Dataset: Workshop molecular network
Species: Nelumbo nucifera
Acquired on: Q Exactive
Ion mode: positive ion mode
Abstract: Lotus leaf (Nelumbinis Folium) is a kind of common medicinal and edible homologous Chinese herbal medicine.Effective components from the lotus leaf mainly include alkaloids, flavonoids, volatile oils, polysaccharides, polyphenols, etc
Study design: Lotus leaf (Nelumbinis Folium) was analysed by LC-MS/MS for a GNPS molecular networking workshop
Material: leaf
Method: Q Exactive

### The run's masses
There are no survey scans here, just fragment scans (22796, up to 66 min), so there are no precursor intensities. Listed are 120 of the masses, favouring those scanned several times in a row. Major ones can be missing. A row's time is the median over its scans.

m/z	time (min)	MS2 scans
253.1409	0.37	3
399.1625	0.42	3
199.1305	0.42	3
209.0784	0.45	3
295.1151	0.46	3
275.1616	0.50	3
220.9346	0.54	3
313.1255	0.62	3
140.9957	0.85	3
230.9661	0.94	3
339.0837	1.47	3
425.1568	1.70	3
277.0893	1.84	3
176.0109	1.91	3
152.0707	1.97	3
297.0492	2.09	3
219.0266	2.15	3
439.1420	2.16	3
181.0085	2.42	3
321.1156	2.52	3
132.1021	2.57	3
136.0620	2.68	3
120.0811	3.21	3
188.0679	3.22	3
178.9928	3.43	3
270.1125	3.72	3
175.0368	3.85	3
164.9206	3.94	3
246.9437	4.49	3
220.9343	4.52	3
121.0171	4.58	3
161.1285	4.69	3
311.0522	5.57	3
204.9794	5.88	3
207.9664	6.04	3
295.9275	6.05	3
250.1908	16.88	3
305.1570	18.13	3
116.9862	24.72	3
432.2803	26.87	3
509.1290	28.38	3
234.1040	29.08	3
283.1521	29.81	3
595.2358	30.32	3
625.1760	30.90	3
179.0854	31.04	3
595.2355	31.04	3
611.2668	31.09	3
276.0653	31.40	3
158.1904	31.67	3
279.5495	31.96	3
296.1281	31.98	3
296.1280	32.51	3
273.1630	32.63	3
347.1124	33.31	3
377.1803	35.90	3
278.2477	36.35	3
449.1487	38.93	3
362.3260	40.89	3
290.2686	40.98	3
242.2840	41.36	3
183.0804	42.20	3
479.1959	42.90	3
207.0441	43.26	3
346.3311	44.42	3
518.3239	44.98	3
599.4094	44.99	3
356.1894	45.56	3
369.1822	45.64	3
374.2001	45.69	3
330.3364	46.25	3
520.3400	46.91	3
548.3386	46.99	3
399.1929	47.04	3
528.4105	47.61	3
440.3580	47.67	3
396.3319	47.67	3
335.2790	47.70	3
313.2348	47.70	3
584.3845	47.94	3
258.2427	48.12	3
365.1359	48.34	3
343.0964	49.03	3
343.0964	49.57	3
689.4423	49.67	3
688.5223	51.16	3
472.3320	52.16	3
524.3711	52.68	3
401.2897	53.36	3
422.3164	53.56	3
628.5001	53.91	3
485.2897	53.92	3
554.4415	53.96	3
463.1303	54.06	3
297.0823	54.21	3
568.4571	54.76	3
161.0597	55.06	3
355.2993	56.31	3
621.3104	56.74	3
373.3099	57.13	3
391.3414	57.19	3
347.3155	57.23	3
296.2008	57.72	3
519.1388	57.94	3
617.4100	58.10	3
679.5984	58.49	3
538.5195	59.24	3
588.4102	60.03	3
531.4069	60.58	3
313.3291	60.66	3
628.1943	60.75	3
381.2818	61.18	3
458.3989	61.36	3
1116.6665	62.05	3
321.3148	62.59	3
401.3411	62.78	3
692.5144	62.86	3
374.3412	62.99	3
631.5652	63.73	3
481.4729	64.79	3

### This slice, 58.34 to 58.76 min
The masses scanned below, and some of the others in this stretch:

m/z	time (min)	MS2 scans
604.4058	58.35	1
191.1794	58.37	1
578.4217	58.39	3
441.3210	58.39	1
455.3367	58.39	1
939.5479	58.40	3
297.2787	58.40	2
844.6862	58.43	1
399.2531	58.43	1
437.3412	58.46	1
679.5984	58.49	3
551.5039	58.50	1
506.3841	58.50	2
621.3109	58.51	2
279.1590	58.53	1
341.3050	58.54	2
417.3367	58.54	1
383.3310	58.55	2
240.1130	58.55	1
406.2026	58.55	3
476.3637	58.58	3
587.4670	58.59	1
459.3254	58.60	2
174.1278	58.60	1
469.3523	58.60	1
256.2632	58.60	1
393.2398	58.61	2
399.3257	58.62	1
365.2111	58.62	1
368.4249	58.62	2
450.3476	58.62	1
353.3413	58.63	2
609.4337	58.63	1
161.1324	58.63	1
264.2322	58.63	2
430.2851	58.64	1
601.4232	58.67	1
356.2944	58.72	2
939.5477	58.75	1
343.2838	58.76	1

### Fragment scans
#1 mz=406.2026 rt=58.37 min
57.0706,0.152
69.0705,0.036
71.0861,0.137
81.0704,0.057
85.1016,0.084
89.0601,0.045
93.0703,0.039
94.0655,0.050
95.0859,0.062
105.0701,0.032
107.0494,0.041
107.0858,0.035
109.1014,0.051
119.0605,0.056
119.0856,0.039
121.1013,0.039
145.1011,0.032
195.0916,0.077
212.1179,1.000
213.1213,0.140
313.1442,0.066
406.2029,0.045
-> Best ion formula, uncertain: C26H24N5+.
Peak formulas, by exact mass: 57.0706 = C4H9+ | 71.0861 = C5H11+ | 81.0704 = C6H9+ | 85.1016 = C6H13+ | 94.0655 = C6H8N+ | 95.0859 = C7H11+ | 109.1014 = C8H13+ | 119.0605 = C7H7N2+ | 195.0916 = C13H11N2+ | 212.1179 = C13H14N3+ | 313.1442 = C20H17N4+ loss of C6H7N | 406.2029 = C26H24N5+ (precursor)

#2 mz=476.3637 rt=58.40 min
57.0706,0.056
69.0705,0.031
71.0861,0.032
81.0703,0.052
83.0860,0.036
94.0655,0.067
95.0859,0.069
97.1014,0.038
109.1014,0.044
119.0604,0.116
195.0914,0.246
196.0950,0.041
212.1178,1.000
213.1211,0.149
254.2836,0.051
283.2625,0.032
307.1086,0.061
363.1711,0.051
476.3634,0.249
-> Best ion formula, uncertain: C31H46N3O+.
Peak formulas, by exact mass: 57.0706 = C4H9+ | 81.0703 = C6H9+ | 94.0655 = C6H8N+ | 95.0859 = C7H11+ | 109.1014 = C8H13+ | 119.0604 = C7H7N2+ | 195.0914 = C13H11N2+ | 212.1178 = C13H14N3+ | 254.2836 = C17H36N+ | 476.3634 = C31H46N3O+ (precursor)

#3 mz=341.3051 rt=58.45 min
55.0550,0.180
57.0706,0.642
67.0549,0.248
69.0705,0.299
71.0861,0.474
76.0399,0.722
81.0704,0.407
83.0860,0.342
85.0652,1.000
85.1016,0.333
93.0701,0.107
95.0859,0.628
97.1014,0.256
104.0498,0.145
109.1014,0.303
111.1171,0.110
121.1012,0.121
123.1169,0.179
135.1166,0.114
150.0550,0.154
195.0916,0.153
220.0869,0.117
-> C21H41O3+; most likely C21H40O3 as [M+H]+. No structure assigned.
Peak formulas, by exact mass: 55.0550 = C4H7+ | 57.0706 = C4H9+ | 67.0549 = C5H7+ | 69.0705 = C5H9+ | 71.0861 = C5H11+ | 81.0704 = C6H9+ | 83.0860 = C6H11+ | 85.0652 = C5H9O+ | 85.1016 = C6H13+ | 93.0701 = C7H9+ | 95.0859 = C7H11+ | 97.1014 = C7H13+ | 109.1014 = C8H13+ | 111.1171 = C8H15+ | 121.1012 = C9H13+ | 123.1169 = C9H15+ | 135.1166 = C10H15+

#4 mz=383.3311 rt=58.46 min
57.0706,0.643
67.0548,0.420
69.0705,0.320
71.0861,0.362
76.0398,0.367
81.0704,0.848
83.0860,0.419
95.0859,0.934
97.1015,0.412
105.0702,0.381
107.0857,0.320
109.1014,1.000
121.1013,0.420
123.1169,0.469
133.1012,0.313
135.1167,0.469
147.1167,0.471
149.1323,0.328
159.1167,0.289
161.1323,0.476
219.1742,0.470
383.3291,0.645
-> Ion formula C27H43O+; adduct and structure open.
Ranked candidates for C27H44O2 [M+H-H2O]+: alfacalcidol, C=C1C(=CC=C2CCCC3(C)C2CCC3C(C)CCCC(C)C)CC(O)CC1O 12% | not listed 88%
Peak formulas, by exact mass: 57.0706 = C4H9+ | 67.0548 = C5H7+ | 69.0705 = C5H9+ | 71.0861 = C5H11+ | 81.0704 = C6H9+ | 83.0860 = C6H11+ | 95.0859 = C7H11+ | 97.1015 = C7H13+ | 105.0702 = C8H9+ | 107.0857 = C8H11+ | 109.1014 = C8H13+ | 121.1013 = C9H13+ | 123.1169 = C9H15+ | 133.1012 = C10H13+ | 135.1167 = C10H15+ | 147.1167 = C11H15+ | 149.1323 = C11H17+ | 159.1167 = C12H15+ | 161.1323 = C12H17+ | 219.1742 = C15H23O+ | 383.3291 = C27H43O+ (precursor)

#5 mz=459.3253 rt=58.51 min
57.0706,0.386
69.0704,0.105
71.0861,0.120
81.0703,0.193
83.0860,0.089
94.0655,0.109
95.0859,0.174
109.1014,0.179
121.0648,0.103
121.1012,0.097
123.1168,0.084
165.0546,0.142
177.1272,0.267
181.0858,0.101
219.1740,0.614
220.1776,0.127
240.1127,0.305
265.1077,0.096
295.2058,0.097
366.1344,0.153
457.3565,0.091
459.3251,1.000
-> Fragments with one fitting formula: 123.1168 C9H15+, 121.1012 C9H13+, 121.0648 C8H9O+, 109.1014 C8H13+, 95.0859 C7H11+, 94.0655 C6H8N+, 83.0860 C6H11+, 81.0703 C6H9+, 71.0861 C5H11+, 69.0704 C5H9+. No formula scored well. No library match.

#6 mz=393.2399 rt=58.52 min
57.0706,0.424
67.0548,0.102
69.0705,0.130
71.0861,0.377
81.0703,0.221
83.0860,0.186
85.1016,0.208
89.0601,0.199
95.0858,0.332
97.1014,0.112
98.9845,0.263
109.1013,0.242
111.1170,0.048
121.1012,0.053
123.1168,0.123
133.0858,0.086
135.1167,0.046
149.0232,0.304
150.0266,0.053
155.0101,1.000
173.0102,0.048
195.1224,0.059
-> Ion formula C19H38O6P+; adduct and structure open.
Peak formulas, by exact mass: 57.0706 = C4H9+ | 67.0548 = C5H7+ | 69.0705 = C5H9+ | 71.0861 = C5H11+ | 81.0703 = C6H9+ | 83.0860 = C6H11+ | 85.1016 = C6H13+ | 89.0601 = C4H9O2+ | 95.0858 = C7H11+ | 97.1014 = C7H13+ | 98.9845 = H4O4P+ | 109.1013 = C8H13+ | 111.1170 = C8H15+ | 121.1012 = C9H13+ | 123.1168 = C9H15+ | 133.0858 = C6H13O3+ | 135.1167 = C10H15+ | 149.0232 = C8H5O3+ | 155.0101 = C3H8O5P+

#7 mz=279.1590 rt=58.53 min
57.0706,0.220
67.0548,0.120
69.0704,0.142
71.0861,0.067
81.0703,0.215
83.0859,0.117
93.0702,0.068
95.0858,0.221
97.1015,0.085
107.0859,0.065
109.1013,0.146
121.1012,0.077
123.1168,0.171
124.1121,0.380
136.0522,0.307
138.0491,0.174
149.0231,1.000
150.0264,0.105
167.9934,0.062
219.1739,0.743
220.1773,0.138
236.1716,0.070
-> C16H23O4+; most likely C16H22O4 as [M+H]+. No structure assigned. Class: Benzene and substituted derivatives.
Ranked candidates for C16H22O4 [M+H]+: Dibutyl phthalate, CCCCOC(=O)c1ccccc1C(=O)OCCCC 18% | Diisobutyl phthalate, CC(C)COC(=O)c1ccccc1C(=O)OCC(C)C 6% | MEHP, CCCCC(CC)COC(=O)c1ccccc1C(=O)O 3% | not listed 73%
Peak formulas, by exact mass: 57.0706 = C4H9+ | 67.0548 = C5H7+ | 69.0704 = C5H9+ | 71.0861 = C5H11+ | 81.0703 = C6H9+ | 83.0859 = C6H11+ | 93.0702 = C7H9+ | 95.0858 = C7H11+ | 97.1015 = C7H13+ | 107.0859 = C8H11+ | 109.1013 = C8H13+ | 121.1012 = C9H13+ | 123.1168 = C9H15+ | 136.0522 = C8H8O2+• | 149.0231 = C8H5O3+

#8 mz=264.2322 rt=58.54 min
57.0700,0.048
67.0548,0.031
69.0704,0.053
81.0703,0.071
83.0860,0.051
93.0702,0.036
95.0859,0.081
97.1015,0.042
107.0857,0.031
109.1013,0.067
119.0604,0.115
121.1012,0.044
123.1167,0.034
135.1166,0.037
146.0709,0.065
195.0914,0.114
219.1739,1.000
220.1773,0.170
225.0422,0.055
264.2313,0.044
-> Ion formula C17H30NO+; adduct and structure open.
Peak formulas, by exact mass: 57.0700 = C4H9+ | 69.0704 = C5H9+ | 81.0703 = C6H9+ | 83.0860 = C6H11+ | 95.0859 = C7H11+ | 97.1015 = C7H13+ | 109.1013 = C8H13+ | 121.1012 = C9H13+ | 219.1739 = C15H23O+ loss of C2H7N | 264.2313 = C17H30NO+ (precursor)

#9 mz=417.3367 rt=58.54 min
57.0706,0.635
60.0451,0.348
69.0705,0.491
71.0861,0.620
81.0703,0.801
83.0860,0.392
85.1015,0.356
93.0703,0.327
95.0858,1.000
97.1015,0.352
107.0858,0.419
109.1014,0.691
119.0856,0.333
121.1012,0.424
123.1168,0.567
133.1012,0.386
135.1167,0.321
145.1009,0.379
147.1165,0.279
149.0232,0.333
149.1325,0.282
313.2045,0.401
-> Ion formula C27H45O3+; adduct and structure open.
Ranked candidates for C27H44O3 [M+H]+: Calcitriol, C=C1C(=CC=C2CCCC3(C)C2CCC3C(C)CCCC(C)(C)O)CC(O)CC1O 6% | CC(C)CCCC(C)C1CCC2C3COC(=O)C4CC(=O)CCC4(C)C3CCC12C 5% | C=C1CCC(O)C(O)C1=CC=C1CCCC2(C)C1CCC2C(C)CCCC(C)(C)O 4% | not listed 85%
Peak formulas, by exact mass: 57.0706 = C4H9+ | 69.0705 = C5H9+ | 71.0861 = C5H11+ | 81.0703 = C6H9+ | 83.0860 = C6H11+ | 85.1015 = C6H13+ | 93.0703 = C7H9+ | 95.0858 = C7H11+ | 97.1015 = C7H13+ | 107.0858 = C8H11+ | 109.1014 = C8H13+ | 119.0856 = C9H11+ | 121.1012 = C9H13+ | 123.1168 = C9H15+ | 133.1012 = C10H13+ | 135.1167 = C10H15+ | 145.1009 = C11H13+ | 147.1165 = C11H15+ | 149.0232 = C8H5O3+ | 149.1325 = C11H17+

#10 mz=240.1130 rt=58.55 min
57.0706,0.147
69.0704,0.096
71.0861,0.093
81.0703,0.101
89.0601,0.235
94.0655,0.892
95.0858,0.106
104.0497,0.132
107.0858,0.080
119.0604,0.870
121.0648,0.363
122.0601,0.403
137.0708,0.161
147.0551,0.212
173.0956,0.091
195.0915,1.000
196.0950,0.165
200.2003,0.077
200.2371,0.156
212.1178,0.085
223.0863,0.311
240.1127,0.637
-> Ion formula C14H14N3O+; adduct and structure open.
Peak formulas, by exact mass: 57.0706 = C4H9+ | 69.0704 = C5H9+ | 81.0703 = C6H9+ | 94.0655 = C6H8N+ | 104.0497 = C7H6N+ | 107.0858 = C8H11+ | 119.0604 = C7H7N2+ | 121.0648 = C8H9O+ | 122.0601 = C7H8NO+ | 137.0708 = C7H9N2O+ | 147.0551 = C8H7N2O+ loss of C6H7N | 173.0956 = C12H13O+ loss of C2HN3 | 195.0915 = C13H11N2+ loss of CH3NO | 212.1178 = C13H14N3+ loss of CO | 223.0863 = C14H11N2O+ loss of NH3 | 240.1127 = C14H14N3O+ (precursor)

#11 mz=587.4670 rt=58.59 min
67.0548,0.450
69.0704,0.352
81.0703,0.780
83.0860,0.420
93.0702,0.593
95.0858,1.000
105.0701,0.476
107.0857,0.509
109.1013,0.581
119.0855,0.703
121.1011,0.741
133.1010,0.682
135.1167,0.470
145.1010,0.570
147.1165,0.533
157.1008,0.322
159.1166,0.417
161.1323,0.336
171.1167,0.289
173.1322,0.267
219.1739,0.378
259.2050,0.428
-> Ion formula C37H63O5+; adduct and structure open.
Peak formulas, by exact mass: 67.0548 = C5H7+ | 69.0704 = C5H9+ | 81.0703 = C6H9+ | 83.0860 = C6H11+ | 93.0702 = C7H9+ | 95.0858 = C7H11+ | 105.0701 = C8H9+ | 107.0857 = C8H11+ | 109.1013 = C8H13+ | 119.0855 = C9H11+ | 121.1011 = C9H13+ | 133.1010 = C10H13+ | 135.1167 = C10H15+ | 145.1010 = C11H13+ | 147.1165 = C11H15+ | 157.1008 = C12H13+ | 159.1166 = C12H15+ | 161.1323 = C12H17+ | 171.1167 = C13H15+ | 173.1322 = C13H17+ | 219.1739 = C15H23O+ | 259.2050 = C18H27O+

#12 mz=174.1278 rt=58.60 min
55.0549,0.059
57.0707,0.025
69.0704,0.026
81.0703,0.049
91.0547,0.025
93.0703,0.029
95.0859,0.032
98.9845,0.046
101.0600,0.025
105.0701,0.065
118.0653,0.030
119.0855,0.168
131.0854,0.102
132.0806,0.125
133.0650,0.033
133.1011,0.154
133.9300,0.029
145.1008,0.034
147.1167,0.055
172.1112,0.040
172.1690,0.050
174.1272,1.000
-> Ion formula C12H16N+; adduct and structure open.
Peak formulas, by exact mass: 55.0549 = C4H7+ | 57.0707 = C4H9+ | 69.0704 = C5H9+ | 81.0703 = C6H9+ loss of C6H7N | 91.0547 = C7H7+ loss of C5H9N | 93.0703 = C7H9+ loss of C5H7N | 95.0859 = C7H11+ loss of C5H5N | 105.0701 = C8H9+ loss of C4H7N | 118.0653 = C8H8N+ loss of C4H8 | 119.0855 = C9H11+ loss of C3H5N | 131.0854 = C10H11+ loss of C2H5N | 132.0806 = C9H10N+ loss of C3H6 | 133.1011 = C10H13+ loss of C2H3N | 145.1008 = C11H13+ loss of CH3N | 147.1167 = C11H15+ loss of HCN | 174.1272 = C12H16N+ (precursor)

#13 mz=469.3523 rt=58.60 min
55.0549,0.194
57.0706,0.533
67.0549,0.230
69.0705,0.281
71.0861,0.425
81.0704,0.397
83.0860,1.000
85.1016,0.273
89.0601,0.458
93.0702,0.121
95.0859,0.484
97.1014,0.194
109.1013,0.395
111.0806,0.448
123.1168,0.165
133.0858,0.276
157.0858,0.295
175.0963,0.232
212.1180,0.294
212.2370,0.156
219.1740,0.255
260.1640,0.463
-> Best ion formula, uncertain: C27H49O6+.
Peak formulas, by exact mass: 55.0549 = C4H7+ | 57.0706 = C4H9+ | 67.0549 = C5H7+ | 69.0705 = C5H9+ | 71.0861 = C5H11+ | 81.0704 = C6H9+ | 83.0860 = C6H11+ | 85.1016 = C6H13+ | 93.0702 = C7H9+ | 95.0859 = C7H11+ | 97.1014 = C7H13+ | 109.1013 = C8H13+ | 111.0806 = C7H11O+ | 123.1168 = C9H15+ | 157.0858 = C8H13O3+ | 175.0963 = C8H15O4+ | 219.1740 = C15H23O+

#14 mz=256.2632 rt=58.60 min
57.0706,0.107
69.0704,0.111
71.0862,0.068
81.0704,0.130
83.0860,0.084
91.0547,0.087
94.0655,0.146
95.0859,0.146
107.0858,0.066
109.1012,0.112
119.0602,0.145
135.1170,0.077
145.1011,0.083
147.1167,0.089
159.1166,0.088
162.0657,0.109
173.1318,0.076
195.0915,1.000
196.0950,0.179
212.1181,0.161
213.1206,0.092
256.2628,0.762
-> Ion formula C16H34NO+; adduct and structure open.

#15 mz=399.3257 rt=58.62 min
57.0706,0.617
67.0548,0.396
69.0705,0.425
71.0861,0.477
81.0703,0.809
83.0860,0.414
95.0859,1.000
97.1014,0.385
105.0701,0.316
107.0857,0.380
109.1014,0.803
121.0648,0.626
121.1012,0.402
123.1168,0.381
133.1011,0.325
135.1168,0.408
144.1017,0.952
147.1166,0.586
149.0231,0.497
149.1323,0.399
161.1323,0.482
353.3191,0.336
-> C27H43O2+; most likely C27H42O2 as [M+H]+. No structure assigned.
Peak formulas, by exact mass: 57.0706 = C4H9+ | 67.0548 = C5H7+ | 69.0705 = C5H9+ | 71.0861 = C5H11+ | 81.0703 = C6H9+ | 83.0860 = C6H11+ | 95.0859 = C7H11+ | 97.1014 = C7H13+ | 105.0701 = C8H9+ | 107.0857 = C8H11+ | 109.1014 = C8H13+ | 121.0648 = C8H9O+ | 121.1012 = C9H13+ | 123.1168 = C9H15+ | 133.1011 = C10H13+ | 135.1168 = C10H15+ | 147.1166 = C11H15+ | 149.1323 = C11H17+ | 161.1323 = C12H17+

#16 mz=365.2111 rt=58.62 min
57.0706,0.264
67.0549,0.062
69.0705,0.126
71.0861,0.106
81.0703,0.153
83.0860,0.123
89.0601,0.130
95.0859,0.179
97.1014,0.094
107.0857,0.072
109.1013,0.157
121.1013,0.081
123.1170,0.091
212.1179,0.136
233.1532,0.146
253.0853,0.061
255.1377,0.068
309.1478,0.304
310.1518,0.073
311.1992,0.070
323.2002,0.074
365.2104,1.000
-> Best ion formula, uncertain: C24H29O3+.
Peak formulas, by exact mass: 57.0706 = C4H9+ | 67.0549 = C5H7+ | 69.0705 = C5H9+ | 71.0861 = C5H11+ | 81.0703 = C6H9+ | 83.0860 = C6H11+ | 95.0859 = C7H11+ | 97.1014 = C7H13+ | 107.0857 = C8H11+ | 109.1013 = C8H13+ | 121.1013 = C9H13+ | 123.1170 = C9H15+ | 233.1532 = C15H21O2+ | 253.0853 = C16H13O3+ | 255.1377 = C17H19O2+ | 323.2002 = C22H27O2+ loss of C2H2O | 365.2104 = C24H29O3+ (precursor)

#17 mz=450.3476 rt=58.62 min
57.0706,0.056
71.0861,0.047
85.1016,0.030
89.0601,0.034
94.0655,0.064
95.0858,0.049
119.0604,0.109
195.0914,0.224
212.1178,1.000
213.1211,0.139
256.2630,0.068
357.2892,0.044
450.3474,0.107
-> C29H44N3O+; most likely C29H43N3O as [M+H]+. No structure assigned.
Ranked candidates for C29H43N3O [M+H]+: CCCCCCCCCCCCCCCC(=O)NC(=Nc1ccccc1)Nc1ccccc1 (in silico) 22% | not listed 78%
Peak formulas, by exact mass: 57.0706 = C4H9+ | 71.0861 = C5H11+ | 94.0655 = C6H8N+ | 95.0858 = C7H11+ | 119.0604 = C7H7N2+ | 195.0914 = C13H11N2+ | 212.1178 = C13H14N3+ | 256.2630 = C16H34NO+ | 450.3474 = C29H44N3O+ (precursor)

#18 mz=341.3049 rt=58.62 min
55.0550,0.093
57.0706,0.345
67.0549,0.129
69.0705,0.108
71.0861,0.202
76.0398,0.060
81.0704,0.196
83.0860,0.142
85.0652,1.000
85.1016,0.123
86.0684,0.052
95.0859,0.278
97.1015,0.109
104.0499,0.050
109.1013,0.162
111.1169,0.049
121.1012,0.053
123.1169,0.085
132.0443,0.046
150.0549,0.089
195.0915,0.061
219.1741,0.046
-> C21H41O3+; most likely C21H40O3 as [M+H]+. No structure assigned. Class: Fatty Acyls.
Peak formulas, by exact mass: 55.0550 = C4H7+ | 57.0706 = C4H9+ | 67.0549 = C5H7+ | 69.0705 = C5H9+ | 71.0861 = C5H11+ | 81.0704 = C6H9+ | 83.0860 = C6H11+ | 85.0652 = C5H9O+ | 85.1016 = C6H13+ | 95.0859 = C7H11+ | 97.1015 = C7H13+ | 109.1013 = C8H13+ | 111.1169 = C8H15+ | 121.1012 = C9H13+ | 123.1169 = C9H15+

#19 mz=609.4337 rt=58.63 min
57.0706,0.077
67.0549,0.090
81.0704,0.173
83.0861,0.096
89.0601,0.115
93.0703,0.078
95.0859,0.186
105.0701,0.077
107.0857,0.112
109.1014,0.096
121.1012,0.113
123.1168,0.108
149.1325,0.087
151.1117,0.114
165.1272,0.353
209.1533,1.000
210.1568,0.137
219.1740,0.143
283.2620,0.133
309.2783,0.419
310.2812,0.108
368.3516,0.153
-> Fragments with one fitting formula: 165.1272 C11H17O+, 151.1117 C10H15O+, 149.1325 C11H17+, 123.1168 C9H15+, 121.1012 C9H13+, 109.1014 C8H13+, 107.0857 C8H11+, 105.0701 C8H9+, 95.0859 C7H11+, 93.0703 C7H9+, 89.0601 C4H9O2+, 83.0861 C6H11+, 81.0704 C6H9+. No formula scored well. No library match.

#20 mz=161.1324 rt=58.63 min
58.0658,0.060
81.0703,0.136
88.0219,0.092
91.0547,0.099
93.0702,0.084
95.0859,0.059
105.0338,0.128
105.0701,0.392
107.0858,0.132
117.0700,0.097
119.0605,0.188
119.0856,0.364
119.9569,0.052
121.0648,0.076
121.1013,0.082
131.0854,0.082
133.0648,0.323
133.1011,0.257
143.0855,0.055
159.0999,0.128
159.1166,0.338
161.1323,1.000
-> Ion formula C12H17+; adduct and structure open. Possibly formed in the source.
Peak formulas, by exact mass: 81.0703 = C6H9+ loss of C6H8 | 91.0547 = C7H7+ loss of C5H10 | 93.0702 = C7H9+ loss of C5H8 | 95.0859 = C7H11+ loss of C5H6 | 105.0701 = C8H9+ loss of C4H8 | 107.0858 = C8H11+ loss of C4H6 | 117.0700 = C9H9+ loss of C3H8 | 119.0856 = C9H11+ loss of C3H6 | 121.1013 = C9H13+ loss of C3H4 | 131.0854 = C10H11+ loss of C2H6 | 133.1011 = C10H13+ loss of C2H4 | 161.1323 = C12H17+ (precursor)

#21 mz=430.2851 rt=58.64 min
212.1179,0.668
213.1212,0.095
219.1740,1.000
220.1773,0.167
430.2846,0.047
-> Best ion formula, uncertain: C28H36N3O+.
Ranked candidates for C28H35N3O [M+H]+: CC(C)(C)c1cc(CNC(=Nc2ccccc2)Nc2ccccc2)cc(C(C)(C)C)c1O (in silico) 13% | not listed 87%
Peak formulas, by exact mass: 212.1179 = C13H14N3+ | 219.1740 = C15H23O+ | 430.2846 = C28H36N3O+ (precursor)

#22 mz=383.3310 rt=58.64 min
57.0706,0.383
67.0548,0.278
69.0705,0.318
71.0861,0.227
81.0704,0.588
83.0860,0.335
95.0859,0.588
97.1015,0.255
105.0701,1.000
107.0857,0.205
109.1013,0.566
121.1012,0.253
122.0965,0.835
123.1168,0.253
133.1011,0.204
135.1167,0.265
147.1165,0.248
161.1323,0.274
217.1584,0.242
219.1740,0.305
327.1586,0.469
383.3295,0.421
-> Ion formula C27H43O+; adduct and structure open. This scan alone may not settle the call.
Ranked candidates for C27H44O2 [M+H-H2O]+: alfacalcidol, C=C1C(=CC=C2CCCC3(C)C2CCC3C(C)CCCC(C)C)CC(O)CC1O 11% | not listed 89%
Peak formulas, by exact mass: 57.0706 = C4H9+ | 67.0548 = C5H7+ | 69.0705 = C5H9+ | 71.0861 = C5H11+ | 81.0704 = C6H9+ | 83.0860 = C6H11+ | 95.0859 = C7H11+ | 97.1015 = C7H13+ | 105.0701 = C8H9+ | 107.0857 = C8H11+ | 109.1013 = C8H13+ | 121.1012 = C9H13+ | 123.1168 = C9H15+ | 133.1011 = C10H13+ | 135.1167 = C10H15+ | 147.1165 = C11H15+ | 161.1323 = C12H17+ | 217.1584 = C15H21O+ | 219.1740 = C15H23O+ | 383.3295 = C27H43O+ (precursor)

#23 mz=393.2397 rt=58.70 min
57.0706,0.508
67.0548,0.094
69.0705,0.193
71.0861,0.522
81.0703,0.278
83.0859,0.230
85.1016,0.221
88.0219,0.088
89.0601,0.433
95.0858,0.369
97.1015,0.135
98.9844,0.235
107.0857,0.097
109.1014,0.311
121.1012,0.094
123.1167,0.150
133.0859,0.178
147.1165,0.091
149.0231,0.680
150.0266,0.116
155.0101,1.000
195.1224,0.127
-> Ion formula C19H38O6P+; adduct and structure open.
Peak formulas, by exact mass: 57.0706 = C4H9+ | 67.0548 = C5H7+ | 69.0705 = C5H9+ | 71.0861 = C5H11+ | 81.0703 = C6H9+ | 83.0859 = C6H11+ | 85.1016 = C6H13+ | 89.0601 = C4H9O2+ | 95.0858 = C7H11+ | 97.1015 = C7H13+ | 98.9844 = H4O4P+ | 107.0857 = C8H11+ | 109.1014 = C8H13+ | 121.1012 = C9H13+ | 123.1167 = C9H15+ | 133.0859 = C6H13O3+ | 147.1165 = C11H15+ | 149.0231 = C8H5O3+ | 155.0101 = C3H8O5P+

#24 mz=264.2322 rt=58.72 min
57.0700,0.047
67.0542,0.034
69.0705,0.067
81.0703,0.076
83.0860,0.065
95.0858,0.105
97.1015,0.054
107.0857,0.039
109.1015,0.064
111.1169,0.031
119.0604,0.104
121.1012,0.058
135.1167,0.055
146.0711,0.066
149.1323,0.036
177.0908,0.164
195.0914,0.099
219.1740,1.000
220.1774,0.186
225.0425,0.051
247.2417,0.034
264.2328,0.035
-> Ion formula C17H30NO+; adduct and structure open.
Peak formulas, by exact mass: 57.0700 = C4H9+ | 69.0705 = C5H9+ | 81.0703 = C6H9+ | 83.0860 = C6H11+ | 95.0858 = C7H11+ | 97.1015 = C7H13+ | 109.1015 = C8H13+ | 121.1012 = C9H13+ | 135.1167 = C10H15+ | 219.1740 = C15H23O+ loss of C2H7N | 264.2328 = C17H30NO+ (precursor)

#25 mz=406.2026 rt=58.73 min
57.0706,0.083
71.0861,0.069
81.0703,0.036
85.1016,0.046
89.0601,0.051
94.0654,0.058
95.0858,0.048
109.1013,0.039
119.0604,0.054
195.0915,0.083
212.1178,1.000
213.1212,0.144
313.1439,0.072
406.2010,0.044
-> Ion formula C26H24N5+; adduct and structure open.
Peak formulas, by exact mass: 57.0706 = C4H9+ | 71.0861 = C5H11+ | 85.1016 = C6H13+ | 94.0654 = C6H8N+ | 95.0858 = C7H11+ | 119.0604 = C7H7N2+ | 195.0915 = C13H11N2+ | 212.1178 = C13H14N3+ | 406.2010 = C26H24N5+ (precursor)

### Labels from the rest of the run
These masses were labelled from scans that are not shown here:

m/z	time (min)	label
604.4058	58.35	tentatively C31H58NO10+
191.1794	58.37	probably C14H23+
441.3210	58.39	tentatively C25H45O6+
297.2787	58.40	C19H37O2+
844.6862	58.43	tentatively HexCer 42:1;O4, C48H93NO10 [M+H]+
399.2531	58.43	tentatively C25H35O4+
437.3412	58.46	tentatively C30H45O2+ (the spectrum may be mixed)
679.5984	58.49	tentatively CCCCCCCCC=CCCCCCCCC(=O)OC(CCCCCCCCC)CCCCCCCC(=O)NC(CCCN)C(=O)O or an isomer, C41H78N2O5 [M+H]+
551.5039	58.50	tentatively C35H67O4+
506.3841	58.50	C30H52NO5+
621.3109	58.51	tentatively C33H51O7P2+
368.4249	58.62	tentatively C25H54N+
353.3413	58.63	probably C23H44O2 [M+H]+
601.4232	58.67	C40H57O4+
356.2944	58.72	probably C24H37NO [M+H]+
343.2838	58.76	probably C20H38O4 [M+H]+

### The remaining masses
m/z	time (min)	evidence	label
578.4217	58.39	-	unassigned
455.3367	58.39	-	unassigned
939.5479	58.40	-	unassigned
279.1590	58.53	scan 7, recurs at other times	probably C16H22O4 [M+H]+ (perhaps background, or a peak's tail)
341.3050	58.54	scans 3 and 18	probably C21H40O3 [M+H]+
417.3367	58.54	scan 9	C27H45O3+
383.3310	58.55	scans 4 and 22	C27H43O+
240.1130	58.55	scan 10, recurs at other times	C14H14N3O+ (perhaps background, or a peak's tail)
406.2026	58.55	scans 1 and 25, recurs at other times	tentatively C26H24N5+ (perhaps background, or a peak's tail)
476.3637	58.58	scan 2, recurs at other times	tentatively C31H46N3O+ (perhaps background, or a peak's tail)
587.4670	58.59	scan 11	C37H63O5+
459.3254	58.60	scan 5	unassigned
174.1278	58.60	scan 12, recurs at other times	C12H16N+ (perhaps background, or a peak's tail)
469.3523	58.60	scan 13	tentatively C27H49O6+
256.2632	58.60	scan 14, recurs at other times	probably C16H34NO+ (perhaps background, or a peak's tail)
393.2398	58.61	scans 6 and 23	C19H38O6P+
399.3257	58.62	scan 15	probably C27H42O2 [M+H]+
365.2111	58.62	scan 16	tentatively C24H29O3+
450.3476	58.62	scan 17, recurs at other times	probably C29H43N3O [M+H]+ (perhaps background, or a peak's tail)
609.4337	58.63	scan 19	unassigned
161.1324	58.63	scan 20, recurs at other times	C12H17+ (perhaps background, or a peak's tail)
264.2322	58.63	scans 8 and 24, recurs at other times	C17H30NO+ (perhaps background, or a peak's tail)
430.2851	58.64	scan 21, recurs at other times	tentatively C28H36N3O+ (perhaps background, or a peak's tail)
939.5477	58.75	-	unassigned